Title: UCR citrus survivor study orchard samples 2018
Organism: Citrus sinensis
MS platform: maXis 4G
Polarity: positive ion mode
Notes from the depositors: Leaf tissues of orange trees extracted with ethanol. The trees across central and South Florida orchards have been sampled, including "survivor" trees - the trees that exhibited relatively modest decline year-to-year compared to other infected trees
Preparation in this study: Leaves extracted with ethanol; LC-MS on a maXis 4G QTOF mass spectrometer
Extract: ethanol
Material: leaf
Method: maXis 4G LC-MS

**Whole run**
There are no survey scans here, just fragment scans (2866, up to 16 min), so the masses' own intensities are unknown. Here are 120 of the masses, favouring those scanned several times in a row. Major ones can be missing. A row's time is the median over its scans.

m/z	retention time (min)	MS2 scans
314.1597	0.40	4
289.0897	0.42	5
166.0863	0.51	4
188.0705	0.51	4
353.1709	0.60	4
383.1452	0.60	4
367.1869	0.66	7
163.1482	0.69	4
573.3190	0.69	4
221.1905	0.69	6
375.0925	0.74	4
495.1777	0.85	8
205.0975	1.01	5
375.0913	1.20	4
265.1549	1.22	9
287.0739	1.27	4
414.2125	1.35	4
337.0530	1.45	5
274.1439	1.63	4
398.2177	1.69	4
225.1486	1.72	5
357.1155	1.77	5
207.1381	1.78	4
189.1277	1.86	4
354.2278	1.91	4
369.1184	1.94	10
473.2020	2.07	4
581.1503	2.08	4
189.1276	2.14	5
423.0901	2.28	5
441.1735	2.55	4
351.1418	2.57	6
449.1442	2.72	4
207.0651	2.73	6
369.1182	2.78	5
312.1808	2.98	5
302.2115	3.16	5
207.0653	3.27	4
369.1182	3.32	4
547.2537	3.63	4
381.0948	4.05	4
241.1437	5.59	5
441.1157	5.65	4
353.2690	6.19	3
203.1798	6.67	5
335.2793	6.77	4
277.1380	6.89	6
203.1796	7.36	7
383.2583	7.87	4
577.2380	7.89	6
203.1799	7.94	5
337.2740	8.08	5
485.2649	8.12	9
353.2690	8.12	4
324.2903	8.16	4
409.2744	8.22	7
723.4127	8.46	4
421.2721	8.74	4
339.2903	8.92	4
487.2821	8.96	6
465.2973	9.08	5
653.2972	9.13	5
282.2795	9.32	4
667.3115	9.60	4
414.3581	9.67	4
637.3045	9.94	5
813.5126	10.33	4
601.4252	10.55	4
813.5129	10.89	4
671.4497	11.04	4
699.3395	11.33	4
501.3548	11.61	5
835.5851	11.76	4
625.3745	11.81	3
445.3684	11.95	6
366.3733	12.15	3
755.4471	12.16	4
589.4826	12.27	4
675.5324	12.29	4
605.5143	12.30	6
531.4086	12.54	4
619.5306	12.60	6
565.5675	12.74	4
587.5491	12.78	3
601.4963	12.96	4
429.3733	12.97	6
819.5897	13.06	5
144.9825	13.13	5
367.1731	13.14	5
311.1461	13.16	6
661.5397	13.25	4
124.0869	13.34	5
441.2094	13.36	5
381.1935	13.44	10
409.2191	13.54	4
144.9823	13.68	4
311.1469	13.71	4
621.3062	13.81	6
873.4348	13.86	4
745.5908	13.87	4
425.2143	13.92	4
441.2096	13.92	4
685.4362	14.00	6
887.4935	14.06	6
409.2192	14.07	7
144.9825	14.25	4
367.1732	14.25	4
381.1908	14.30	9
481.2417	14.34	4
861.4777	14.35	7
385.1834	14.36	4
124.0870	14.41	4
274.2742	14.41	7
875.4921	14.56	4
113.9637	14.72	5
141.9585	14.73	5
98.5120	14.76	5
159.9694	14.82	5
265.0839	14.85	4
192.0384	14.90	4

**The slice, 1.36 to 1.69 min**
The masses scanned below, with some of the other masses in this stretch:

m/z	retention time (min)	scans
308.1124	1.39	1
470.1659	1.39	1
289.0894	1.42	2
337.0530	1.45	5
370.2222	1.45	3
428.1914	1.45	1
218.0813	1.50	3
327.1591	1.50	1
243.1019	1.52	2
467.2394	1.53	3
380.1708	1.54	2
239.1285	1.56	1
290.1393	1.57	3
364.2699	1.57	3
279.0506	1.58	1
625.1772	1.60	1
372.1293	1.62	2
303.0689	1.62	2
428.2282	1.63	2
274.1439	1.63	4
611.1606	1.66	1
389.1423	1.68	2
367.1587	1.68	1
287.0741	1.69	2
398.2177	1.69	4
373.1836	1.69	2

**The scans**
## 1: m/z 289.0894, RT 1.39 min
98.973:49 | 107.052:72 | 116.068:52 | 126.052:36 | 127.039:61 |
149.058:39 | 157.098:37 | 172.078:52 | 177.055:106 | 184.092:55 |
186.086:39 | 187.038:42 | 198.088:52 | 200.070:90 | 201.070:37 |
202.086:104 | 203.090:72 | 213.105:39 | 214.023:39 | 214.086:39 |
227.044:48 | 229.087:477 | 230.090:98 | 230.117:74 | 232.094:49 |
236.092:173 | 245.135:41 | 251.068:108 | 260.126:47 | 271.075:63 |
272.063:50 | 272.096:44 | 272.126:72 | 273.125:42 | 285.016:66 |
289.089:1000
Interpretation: Mass differences fit NH3 to 272.063. By mass alone: 127.039 C6H7O3+. Formula: undetermined. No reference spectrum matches.

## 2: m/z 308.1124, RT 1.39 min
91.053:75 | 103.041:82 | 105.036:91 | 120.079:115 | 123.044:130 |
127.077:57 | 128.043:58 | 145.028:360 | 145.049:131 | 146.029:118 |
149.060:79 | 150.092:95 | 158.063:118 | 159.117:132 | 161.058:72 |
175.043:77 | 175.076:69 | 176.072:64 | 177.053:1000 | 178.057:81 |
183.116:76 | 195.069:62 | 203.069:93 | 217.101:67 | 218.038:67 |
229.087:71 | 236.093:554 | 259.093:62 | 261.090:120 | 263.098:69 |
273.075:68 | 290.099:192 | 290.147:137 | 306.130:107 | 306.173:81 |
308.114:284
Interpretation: Composition C15H18NO6+; not identified further. This scan alone may not settle the call.

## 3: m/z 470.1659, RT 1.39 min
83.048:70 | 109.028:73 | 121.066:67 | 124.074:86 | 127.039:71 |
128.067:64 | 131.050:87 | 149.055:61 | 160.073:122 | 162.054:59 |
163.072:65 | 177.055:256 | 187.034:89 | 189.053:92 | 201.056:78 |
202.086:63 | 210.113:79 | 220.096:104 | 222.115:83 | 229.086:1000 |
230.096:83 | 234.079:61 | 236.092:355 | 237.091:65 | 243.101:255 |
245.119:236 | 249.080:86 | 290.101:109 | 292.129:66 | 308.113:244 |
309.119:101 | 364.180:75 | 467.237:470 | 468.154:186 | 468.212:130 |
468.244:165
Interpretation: Mass differences fit C6H10O5 to 308.113, C6H12O6 to 290.101. Tentative composition C21H28NO11+. (p = 0.77)

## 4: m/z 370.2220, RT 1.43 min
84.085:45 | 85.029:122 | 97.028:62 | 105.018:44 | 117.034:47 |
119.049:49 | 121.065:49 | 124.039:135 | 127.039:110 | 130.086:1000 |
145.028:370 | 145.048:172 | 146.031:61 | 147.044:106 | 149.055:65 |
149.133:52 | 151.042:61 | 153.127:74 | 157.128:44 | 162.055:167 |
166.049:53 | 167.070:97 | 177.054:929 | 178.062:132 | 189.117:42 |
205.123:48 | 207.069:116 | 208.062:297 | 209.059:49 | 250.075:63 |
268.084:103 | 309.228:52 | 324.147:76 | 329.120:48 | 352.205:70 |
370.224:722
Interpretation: Ranked ion formulas (unconfirmed): C19H32NO6+, score 0.70. Under C19H32NO6+: fragments: 177.054 C10H9O3+, 162.055 C9H8NO2+, 145.028 C9H5O2+, 85.029 C4H5O2+. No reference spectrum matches.

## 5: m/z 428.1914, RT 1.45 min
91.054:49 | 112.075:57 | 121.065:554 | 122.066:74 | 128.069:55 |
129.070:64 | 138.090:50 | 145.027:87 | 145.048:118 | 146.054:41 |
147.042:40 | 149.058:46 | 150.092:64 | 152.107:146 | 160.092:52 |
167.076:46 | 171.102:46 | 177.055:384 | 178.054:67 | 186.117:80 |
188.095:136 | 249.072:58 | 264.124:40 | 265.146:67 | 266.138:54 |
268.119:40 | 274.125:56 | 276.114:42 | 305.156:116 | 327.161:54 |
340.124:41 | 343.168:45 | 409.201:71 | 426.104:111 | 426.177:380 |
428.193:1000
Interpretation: By mass alone: 152.107 C9H14NO+, 129.070 C10H9+, 121.065 C8H9O+, 112.075 C6H10NO+, 91.054 C7H7+. Formula: undetermined. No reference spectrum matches.

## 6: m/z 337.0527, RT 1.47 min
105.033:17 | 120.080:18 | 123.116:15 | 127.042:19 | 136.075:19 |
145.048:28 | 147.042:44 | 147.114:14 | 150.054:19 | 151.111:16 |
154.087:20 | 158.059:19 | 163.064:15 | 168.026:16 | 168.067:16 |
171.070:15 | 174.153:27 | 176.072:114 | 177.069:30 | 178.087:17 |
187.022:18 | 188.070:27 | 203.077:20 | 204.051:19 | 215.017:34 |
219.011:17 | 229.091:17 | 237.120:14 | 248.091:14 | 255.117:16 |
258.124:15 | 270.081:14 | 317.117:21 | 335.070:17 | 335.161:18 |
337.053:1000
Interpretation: By mass alone: 120.080 C8H10N+. Possible markers: 120.080 (phenylalanine immonium). Formula: undetermined. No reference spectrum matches.

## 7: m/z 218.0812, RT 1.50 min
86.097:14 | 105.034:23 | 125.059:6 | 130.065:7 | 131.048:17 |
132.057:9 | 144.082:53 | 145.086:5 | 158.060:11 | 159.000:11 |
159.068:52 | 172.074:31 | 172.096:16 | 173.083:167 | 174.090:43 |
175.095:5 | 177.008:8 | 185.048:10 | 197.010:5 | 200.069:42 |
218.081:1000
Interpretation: Mass differences fit CO2 to 174.090. Composition C12H12NO3+; not identified further. This scan alone may not settle the call. (p = 0.98)

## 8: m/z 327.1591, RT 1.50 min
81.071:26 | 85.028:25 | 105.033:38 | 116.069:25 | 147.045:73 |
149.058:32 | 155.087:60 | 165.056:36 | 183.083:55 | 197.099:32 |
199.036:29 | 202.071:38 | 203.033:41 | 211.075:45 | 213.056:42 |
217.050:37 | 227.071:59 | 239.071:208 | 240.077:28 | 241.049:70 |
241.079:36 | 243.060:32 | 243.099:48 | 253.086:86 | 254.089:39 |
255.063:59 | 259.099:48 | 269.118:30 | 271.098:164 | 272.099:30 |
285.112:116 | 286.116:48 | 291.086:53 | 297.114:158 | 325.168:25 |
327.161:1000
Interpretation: Mass differences fit C3H6 to 285.112. By mass alone: 85.028 C4H5O2+. Formula: undetermined. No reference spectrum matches.

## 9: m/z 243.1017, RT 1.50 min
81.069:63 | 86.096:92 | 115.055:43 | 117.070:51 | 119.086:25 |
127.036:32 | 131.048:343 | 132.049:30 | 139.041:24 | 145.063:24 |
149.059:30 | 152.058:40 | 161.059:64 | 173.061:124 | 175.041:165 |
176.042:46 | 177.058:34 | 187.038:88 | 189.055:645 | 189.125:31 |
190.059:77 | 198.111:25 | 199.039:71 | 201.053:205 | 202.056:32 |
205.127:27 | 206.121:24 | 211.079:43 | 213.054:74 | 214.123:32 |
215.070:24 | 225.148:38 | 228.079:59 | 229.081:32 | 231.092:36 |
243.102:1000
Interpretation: Mass differences fit C3H6 to 201.053, C4H8 to 187.038. By mass alone: 117.070 C9H9+, 115.055 C9H7+, 86.096 C5H12N+, 81.069 C6H9+. Formula: undetermined. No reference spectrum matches.

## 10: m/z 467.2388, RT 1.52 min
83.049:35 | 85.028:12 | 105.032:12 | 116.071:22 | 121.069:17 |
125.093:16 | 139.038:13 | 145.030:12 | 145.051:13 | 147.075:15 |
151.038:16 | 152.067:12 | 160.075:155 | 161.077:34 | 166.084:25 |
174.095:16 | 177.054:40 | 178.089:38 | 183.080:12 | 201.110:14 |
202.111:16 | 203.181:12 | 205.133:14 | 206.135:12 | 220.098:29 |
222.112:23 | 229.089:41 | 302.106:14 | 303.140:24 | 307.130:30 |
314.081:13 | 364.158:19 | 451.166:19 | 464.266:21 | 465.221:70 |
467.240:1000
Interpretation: By mass alone: 85.028 C4H5O2+, 83.049 C5H7O+. Formula: undetermined. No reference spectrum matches.

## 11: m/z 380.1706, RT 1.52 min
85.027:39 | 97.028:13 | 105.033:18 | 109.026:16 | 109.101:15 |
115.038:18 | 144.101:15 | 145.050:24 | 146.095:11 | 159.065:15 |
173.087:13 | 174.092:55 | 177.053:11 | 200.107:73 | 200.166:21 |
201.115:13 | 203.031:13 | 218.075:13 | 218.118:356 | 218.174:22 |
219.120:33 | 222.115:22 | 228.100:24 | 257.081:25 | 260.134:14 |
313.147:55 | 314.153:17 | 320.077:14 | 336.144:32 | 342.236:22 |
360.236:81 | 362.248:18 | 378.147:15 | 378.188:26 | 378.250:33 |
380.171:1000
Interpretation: Mass differences fit C6H10O5 to 218.118, C6H12O6 to 200.107. Peaks explained: 336.144 C17H22NO6+, 218.118 C13H16NO2+, 200.107 C13H14NO+, 174.092 C11H12NO+. Tentative composition C19H26NO7+. (p = 0.72)

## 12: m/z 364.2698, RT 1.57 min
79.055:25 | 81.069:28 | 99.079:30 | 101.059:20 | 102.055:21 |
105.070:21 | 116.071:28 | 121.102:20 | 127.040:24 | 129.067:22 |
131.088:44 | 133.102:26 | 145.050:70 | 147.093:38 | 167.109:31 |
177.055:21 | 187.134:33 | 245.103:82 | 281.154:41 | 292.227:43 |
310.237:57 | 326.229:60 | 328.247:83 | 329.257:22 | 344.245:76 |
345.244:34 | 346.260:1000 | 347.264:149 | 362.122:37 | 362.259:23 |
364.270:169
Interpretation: Likely formula C18H37NO6 ([M+H]+, ion C18H38NO6+). This scan alone may not settle the call. (p = 0.72)

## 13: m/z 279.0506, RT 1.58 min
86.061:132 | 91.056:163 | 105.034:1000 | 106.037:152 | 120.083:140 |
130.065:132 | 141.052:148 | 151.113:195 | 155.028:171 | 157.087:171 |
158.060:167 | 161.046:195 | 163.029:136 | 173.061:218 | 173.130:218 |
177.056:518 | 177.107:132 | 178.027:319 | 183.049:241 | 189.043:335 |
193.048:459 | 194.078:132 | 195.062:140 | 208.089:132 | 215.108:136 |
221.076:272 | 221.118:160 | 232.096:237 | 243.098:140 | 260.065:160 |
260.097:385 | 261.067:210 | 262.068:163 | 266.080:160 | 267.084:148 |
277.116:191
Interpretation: Tentative composition C13H11O7+. This scan alone may not settle the call. Much of the strong signal is not assigned to this ion.

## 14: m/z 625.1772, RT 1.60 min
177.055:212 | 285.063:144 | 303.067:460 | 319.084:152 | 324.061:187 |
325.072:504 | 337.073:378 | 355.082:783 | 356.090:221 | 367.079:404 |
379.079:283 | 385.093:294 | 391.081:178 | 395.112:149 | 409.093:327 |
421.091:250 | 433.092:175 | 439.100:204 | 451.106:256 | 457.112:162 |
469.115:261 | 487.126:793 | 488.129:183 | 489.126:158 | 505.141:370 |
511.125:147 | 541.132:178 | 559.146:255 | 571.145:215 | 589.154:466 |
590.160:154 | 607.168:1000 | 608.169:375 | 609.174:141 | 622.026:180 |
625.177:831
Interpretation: Mass differences fit H2O to 607.168, 2 H2O to 589.154, 3 H2O to 571.145. Composition C28H33O16+; not identified further. This scan alone may not settle the call.

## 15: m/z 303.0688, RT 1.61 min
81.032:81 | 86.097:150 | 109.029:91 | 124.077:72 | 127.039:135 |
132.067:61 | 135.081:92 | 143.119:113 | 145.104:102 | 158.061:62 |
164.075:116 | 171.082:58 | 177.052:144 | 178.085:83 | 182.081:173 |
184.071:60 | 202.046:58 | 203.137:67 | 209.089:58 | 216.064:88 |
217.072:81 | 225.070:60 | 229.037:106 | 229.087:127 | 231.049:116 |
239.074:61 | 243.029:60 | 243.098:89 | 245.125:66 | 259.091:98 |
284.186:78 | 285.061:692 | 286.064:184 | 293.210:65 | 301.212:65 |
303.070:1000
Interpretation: By mass alone: 135.081 C9H11O+, 127.039 C6H7O3+, 109.029 C6H5O2+, 86.097 C5H12N+. Formula: undetermined. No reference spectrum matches.

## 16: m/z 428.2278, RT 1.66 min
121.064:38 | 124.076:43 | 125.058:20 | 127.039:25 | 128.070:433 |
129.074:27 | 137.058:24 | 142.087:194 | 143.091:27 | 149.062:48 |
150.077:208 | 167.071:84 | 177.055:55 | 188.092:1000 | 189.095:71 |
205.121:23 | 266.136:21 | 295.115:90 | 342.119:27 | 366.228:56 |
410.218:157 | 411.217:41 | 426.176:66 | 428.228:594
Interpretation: Mass differences fit H2O to 410.218. By mass alone: 150.077 C6H8N5+, 142.087 C7H12NO2+. Formula: undetermined. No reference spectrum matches.

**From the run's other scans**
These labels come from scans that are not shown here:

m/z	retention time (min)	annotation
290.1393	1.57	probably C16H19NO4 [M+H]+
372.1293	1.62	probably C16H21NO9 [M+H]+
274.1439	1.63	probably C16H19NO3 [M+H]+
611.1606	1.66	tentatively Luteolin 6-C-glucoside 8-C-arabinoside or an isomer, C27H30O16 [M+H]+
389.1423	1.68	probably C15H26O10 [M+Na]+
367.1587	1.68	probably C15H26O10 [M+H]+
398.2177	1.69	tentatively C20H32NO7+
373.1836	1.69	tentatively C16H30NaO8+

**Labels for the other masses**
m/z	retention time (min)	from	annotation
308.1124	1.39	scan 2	probably C15H18NO6+
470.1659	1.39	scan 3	tentatively C21H28NO11+
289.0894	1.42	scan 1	unknown
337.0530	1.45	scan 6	unknown
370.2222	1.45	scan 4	unknown
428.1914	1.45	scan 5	unknown
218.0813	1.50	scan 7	probably C12H12NO3+
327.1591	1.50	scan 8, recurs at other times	unknown (perhaps background, or a peak's tail)
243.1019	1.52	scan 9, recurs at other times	unknown (perhaps background, or a peak's tail)
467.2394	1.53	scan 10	unknown
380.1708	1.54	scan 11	tentatively C19H26NO7+
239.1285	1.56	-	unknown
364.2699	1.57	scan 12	probably C18H37NO6 [M+H]+
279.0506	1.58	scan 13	tentatively C13H11O7+ (the spectrum may be mixed)
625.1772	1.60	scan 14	probably C28H33O16+
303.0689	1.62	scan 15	unknown
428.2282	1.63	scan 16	unknown
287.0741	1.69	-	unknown